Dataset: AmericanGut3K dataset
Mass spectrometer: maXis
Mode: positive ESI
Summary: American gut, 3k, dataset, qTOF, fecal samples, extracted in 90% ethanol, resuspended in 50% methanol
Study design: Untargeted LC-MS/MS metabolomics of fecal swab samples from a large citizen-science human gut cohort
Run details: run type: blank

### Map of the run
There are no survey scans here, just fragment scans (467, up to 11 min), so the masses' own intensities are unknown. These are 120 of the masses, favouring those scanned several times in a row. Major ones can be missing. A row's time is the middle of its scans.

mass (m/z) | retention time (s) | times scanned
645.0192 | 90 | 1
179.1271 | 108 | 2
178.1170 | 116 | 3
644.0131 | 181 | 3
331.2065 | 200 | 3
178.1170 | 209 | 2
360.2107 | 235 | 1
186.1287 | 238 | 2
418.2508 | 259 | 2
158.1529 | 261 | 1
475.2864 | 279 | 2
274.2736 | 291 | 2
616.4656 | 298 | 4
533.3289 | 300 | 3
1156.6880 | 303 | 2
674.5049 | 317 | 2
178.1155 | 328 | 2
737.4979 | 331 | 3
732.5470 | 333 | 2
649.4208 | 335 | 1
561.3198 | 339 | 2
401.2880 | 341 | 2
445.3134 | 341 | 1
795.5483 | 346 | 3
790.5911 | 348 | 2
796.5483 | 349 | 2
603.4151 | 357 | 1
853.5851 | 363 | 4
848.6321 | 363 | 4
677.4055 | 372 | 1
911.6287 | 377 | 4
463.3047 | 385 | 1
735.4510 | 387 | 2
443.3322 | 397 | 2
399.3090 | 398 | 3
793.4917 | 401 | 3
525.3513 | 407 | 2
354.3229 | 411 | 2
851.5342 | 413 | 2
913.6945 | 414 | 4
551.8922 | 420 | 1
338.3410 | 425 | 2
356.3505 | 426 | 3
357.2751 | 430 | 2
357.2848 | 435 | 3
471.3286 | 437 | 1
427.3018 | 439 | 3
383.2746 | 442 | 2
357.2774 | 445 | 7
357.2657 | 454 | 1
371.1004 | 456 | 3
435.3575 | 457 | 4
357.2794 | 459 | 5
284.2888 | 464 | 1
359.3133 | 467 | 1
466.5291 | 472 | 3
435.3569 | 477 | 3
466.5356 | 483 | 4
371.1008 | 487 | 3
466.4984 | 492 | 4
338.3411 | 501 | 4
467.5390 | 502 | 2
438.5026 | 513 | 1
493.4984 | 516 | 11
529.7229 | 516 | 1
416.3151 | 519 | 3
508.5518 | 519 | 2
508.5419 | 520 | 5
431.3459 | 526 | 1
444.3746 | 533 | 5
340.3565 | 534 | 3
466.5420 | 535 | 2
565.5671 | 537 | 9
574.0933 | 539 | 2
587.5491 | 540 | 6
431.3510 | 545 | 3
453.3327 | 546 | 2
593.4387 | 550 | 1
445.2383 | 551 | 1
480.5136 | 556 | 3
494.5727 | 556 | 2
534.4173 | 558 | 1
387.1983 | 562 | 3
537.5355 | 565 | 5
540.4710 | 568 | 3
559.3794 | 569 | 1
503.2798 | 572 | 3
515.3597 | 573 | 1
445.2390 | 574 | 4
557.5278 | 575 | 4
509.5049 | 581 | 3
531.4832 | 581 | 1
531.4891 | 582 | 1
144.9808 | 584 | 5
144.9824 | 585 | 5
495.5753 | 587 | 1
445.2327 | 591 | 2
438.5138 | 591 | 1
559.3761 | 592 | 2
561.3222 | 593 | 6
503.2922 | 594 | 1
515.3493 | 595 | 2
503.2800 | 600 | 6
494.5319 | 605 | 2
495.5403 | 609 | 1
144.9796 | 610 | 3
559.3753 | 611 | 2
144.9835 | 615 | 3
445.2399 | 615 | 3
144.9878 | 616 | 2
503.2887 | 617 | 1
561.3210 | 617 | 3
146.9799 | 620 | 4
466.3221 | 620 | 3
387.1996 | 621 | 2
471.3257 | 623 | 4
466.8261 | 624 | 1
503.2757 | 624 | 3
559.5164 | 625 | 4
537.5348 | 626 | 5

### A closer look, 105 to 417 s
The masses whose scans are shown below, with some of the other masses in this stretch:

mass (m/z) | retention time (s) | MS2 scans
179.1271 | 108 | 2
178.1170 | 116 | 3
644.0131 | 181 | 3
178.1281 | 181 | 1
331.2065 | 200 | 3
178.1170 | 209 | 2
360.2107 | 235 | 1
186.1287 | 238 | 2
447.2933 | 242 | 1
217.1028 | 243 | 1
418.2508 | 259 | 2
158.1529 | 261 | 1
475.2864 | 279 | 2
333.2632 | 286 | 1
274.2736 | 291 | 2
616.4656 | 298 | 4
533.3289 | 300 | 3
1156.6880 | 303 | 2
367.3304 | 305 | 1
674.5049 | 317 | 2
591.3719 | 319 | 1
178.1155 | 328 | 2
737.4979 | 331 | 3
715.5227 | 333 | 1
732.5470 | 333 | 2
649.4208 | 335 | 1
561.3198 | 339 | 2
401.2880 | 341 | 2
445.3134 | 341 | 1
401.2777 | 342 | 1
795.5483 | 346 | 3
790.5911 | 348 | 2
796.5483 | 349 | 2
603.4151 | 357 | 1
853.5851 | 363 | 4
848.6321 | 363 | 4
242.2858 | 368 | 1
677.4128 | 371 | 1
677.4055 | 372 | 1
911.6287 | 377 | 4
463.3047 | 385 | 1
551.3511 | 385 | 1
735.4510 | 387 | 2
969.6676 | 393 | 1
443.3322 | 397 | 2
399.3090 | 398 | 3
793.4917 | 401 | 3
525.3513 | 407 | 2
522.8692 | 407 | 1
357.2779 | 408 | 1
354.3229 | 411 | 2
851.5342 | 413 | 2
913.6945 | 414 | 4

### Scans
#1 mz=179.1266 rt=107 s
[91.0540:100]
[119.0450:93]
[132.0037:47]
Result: Tentative composition C11H16NO+. What was isolated is the M+1 isotope of that ion.

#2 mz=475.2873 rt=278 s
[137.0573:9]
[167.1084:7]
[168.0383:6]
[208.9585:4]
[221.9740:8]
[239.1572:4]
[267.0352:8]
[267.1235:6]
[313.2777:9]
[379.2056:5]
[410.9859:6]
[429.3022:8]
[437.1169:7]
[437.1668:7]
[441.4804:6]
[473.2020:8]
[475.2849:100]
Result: Tentative composition C28H43O4S+. A better scan would help confirm this.

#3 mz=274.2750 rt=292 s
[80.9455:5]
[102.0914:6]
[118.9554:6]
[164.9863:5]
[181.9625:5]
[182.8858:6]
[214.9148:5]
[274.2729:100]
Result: Tentative composition C16H36NO2+.

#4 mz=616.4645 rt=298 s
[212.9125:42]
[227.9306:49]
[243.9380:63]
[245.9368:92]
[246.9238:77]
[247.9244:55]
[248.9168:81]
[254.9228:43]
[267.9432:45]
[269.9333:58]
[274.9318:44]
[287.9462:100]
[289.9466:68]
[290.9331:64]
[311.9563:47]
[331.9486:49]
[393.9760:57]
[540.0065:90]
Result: Tentative composition C30H66NO11+. A better scan would help confirm this. Some main peaks are unassigned, so the spectrum may be mixed.

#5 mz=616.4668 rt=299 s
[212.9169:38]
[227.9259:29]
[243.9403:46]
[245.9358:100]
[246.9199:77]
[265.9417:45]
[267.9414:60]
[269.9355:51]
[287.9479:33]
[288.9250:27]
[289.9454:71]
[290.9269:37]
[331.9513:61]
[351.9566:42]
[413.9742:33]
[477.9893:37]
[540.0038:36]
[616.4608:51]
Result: Tentative composition C30H66NO11+. A better scan would help confirm this. Some main peaks are unassigned, so the spectrum may be mixed.

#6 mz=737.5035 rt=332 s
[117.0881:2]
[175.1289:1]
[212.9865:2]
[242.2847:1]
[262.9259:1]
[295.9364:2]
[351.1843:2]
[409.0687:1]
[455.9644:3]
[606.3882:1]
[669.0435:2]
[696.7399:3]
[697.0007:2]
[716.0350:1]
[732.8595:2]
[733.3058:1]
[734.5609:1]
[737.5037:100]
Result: The ion is C36H74NaO13+. Another ion of the same compound would help confirm this.

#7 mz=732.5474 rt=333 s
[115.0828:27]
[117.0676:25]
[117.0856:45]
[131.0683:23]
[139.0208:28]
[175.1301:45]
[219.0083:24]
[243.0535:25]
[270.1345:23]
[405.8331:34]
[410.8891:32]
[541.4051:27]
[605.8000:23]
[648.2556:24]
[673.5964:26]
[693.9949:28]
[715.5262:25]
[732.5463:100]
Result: Tentative composition C36H78NO13+. A better scan would help confirm this. Some main peaks are unassigned, so the spectrum may be mixed.

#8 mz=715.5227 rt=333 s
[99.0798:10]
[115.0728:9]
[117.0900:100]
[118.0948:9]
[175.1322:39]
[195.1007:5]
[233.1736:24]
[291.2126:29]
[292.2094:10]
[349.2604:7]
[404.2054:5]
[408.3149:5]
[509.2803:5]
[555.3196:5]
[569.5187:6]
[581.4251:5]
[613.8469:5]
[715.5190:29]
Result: [M+H]+ of C36H74O13, probably PPG (12), CC(O)COC(C)COC(C)COC(C)COC(C)COC(C)COC(C)COC(C)COC(C)COC(C)COC(C)COC(C)CO. Likely class: Organooxygen compounds. A better scan would help confirm this.
Possible structures for C36H74O13 [M+H]+ (probability): PPG (12), CC(O)COC(C)COC(C)COC(C)COC(C)COC(C)COC(C)COC(C)COC(C)COC(C)COC(C)COC(C)CO: 78%; not listed: 22%
Assigned peaks: 99.0798 = C6H11O+; 117.0900 = C6H13O2+; 175.1322 = C9H19O3+; 195.1007 = C11H15O3+; 233.1736 = C12H25O4+; 581.4251 = C30H61O10+; 715.5190 = C36H75O13+ (precursor)

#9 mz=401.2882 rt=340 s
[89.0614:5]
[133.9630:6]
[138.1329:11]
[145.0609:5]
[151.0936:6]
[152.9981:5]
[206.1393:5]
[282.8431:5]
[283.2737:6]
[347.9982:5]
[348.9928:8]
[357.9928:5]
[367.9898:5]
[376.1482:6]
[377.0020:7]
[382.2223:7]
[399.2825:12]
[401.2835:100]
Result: The ion is C20H42NaO6+. Another ion of the same compound would help confirm this.

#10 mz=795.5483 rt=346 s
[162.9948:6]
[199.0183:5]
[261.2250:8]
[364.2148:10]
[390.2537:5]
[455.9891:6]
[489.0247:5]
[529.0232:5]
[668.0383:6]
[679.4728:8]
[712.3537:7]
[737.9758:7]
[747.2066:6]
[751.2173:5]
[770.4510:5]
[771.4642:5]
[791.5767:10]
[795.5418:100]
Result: Tentative composition C39H80NaO14+. Another ion of the same compound would help confirm this.

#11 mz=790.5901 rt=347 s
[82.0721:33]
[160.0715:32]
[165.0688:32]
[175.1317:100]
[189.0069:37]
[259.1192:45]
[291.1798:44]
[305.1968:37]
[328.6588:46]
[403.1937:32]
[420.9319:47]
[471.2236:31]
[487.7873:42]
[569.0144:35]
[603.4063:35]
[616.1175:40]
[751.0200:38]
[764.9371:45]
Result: Tentative composition C39H84NO14+. A better scan would help confirm this. Some main peaks are unassigned, so the spectrum may be mixed.

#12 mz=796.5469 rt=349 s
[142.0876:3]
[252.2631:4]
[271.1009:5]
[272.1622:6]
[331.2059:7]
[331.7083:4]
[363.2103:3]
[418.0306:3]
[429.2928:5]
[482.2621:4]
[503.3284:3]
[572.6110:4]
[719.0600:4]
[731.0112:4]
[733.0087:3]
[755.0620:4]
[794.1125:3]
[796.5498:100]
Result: Tentative composition C42H80NNaO9P+. Another ion of the same compound would help confirm this.

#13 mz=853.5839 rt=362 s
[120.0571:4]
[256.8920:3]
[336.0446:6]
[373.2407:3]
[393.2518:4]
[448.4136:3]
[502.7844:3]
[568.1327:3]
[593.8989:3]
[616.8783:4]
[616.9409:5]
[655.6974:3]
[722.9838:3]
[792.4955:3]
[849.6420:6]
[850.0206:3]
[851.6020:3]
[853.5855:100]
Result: Tentative composition C42H86NaO15+. Another ion of the same compound would help confirm this.

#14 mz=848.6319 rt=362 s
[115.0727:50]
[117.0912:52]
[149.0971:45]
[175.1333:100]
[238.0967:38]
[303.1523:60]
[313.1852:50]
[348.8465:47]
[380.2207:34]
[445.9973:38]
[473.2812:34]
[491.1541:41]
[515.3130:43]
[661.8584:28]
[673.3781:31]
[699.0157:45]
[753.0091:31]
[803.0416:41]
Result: Tentative composition C42H90NO15+. A better scan would help confirm this.

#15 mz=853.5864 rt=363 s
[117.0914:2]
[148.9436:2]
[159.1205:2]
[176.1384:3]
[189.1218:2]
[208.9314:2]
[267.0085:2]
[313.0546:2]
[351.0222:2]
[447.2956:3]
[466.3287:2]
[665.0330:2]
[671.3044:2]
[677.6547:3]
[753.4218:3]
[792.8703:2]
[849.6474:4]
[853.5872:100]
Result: Tentative composition C42H86NaO15+. Another ion of the same compound would help confirm this.

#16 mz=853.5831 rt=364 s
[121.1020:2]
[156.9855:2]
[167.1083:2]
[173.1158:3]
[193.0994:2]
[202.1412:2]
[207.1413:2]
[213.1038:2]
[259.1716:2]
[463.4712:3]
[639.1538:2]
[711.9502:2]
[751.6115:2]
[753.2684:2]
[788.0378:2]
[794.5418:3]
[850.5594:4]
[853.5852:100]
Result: Tentative composition C42H86NaO15+. Another ion of the same compound would help confirm this.

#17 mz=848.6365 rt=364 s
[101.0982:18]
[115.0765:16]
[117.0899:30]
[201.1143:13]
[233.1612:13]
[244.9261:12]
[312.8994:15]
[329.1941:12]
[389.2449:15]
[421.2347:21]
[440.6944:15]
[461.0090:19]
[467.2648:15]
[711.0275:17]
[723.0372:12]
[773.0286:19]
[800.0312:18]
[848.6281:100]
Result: Tentative composition C42H90NO15+. A better scan would help confirm this.

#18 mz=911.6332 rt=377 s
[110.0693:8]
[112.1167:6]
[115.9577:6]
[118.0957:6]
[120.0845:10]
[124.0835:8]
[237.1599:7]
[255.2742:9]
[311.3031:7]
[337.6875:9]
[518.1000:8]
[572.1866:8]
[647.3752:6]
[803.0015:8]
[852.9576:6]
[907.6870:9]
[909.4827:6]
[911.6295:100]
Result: Tentative composition C45H92NaO16+. Another ion of the same compound would help confirm this.

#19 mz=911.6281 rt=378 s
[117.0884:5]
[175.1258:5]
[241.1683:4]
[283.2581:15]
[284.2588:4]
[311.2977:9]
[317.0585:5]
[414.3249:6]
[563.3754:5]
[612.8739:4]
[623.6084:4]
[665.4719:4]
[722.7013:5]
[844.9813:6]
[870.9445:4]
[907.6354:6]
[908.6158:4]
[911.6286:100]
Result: The ion is C45H92NaO16+. Another ion of the same compound would help confirm this.

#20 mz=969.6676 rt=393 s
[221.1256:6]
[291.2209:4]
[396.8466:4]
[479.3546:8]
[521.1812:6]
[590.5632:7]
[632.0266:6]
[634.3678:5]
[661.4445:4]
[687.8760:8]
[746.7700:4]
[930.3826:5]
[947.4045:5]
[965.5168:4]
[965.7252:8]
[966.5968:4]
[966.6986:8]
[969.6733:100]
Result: The ion is C48H98NaO17+. Another ion of the same compound would help confirm this.

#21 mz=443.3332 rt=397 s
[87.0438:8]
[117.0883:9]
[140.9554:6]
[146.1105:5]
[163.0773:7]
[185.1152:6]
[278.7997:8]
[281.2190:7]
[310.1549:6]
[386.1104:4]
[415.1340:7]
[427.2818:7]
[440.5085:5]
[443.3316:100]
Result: Tentative composition C23H48NaO6+. Another ion of the same compound would help confirm this.

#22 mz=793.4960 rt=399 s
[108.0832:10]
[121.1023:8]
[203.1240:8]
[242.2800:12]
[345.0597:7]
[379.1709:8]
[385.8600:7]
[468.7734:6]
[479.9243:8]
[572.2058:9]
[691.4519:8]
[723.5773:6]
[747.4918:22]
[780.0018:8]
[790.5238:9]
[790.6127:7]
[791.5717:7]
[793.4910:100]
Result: Tentative composition C38H74NaO15+. Another ion of the same compound would help confirm this.

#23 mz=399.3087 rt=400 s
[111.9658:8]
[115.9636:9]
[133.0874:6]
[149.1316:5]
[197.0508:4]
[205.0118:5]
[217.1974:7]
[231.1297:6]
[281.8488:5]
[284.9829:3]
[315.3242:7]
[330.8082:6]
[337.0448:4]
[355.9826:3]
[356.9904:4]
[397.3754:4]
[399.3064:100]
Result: Tentative composition C21H44NaO5+. Another ion of the same compound would help confirm this.

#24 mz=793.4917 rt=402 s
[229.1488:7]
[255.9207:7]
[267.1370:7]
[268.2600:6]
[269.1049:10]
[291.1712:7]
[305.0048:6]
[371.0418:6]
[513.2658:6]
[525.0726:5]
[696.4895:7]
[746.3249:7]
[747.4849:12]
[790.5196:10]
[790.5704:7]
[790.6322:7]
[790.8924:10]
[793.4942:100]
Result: The ion is C38H74NaO15+. Another ion of the same compound would help confirm this.

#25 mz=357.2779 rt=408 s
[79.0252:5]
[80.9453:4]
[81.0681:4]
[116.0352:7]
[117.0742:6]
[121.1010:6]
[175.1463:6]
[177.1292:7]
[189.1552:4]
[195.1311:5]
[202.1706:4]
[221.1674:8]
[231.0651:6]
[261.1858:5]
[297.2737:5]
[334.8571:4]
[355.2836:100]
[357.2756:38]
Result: The ion is C24H37O2+. A better scan would help confirm this. Some main peaks are unassigned, so the spectrum may be mixed.

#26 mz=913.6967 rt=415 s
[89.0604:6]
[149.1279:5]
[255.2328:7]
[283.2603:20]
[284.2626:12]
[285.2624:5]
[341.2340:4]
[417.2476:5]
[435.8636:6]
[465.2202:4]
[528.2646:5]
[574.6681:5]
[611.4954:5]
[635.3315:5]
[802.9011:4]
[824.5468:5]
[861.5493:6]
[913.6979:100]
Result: By mass alone: 149.1279 C6H17N2O2+, 89.0604 C4H9O2+. Commonly read as 89.0604 (polyethylene glycol unit), though other structures fit.

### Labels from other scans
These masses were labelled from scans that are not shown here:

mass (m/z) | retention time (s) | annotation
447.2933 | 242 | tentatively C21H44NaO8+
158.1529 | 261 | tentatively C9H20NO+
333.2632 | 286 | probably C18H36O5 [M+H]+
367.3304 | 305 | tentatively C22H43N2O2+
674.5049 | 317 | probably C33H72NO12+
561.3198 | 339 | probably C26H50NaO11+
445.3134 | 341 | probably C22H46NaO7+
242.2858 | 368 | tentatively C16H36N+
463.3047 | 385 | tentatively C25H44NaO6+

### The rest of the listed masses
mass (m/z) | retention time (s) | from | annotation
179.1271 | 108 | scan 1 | perhaps an isotope peak of C11H16NO+
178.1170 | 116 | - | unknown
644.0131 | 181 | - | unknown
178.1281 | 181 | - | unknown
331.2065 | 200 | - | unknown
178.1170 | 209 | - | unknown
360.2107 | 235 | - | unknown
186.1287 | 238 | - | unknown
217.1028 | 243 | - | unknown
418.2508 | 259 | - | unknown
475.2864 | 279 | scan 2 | tentatively C28H43O4S+
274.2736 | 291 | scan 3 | tentatively C16H36NO2+
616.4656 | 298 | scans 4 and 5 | tentatively C30H66NO11+ (the spectrum may be mixed)
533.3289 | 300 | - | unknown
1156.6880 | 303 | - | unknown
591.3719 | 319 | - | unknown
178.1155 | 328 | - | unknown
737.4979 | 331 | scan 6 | probably C36H74NaO13+
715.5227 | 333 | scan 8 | likely PPG (12), C36H74O13 [M+H]+, usually a lab contaminant
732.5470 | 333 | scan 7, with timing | probably [M+NH4]+ of the molecule that gives 715.5227 (likely PPG (12)), usually a lab contaminant
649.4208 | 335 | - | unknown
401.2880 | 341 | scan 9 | probably C20H42NaO6+
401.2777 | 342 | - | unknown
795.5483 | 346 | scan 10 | tentatively C39H80NaO14+
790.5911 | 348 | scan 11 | tentatively C39H84NO14+ (the spectrum may be mixed)
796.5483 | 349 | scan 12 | tentatively C42H80NNaO9P+
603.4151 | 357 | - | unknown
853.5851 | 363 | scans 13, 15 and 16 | tentatively C42H86NaO15+
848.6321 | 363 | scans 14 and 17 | tentatively C42H90NO15+
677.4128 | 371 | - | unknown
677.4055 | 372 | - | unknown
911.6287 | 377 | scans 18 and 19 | tentatively C45H92NaO16+
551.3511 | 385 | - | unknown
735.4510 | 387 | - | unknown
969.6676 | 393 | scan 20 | probably C48H98NaO17+
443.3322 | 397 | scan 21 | tentatively C23H48NaO6+
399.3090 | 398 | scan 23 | tentatively C21H44NaO5+
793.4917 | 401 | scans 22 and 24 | tentatively C38H74NaO15+
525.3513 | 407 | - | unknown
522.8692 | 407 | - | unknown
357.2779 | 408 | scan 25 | probably C24H37O2+ (the spectrum may be mixed)
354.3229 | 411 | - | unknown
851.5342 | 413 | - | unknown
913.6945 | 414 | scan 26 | unknown

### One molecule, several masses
- At 333 s, 2 masses probably come from one molecule, likely PPG (12) (C36H74O13), usually a lab contaminant: 715.5227 [M+H]+ and 732.5470 [M+NH4]+.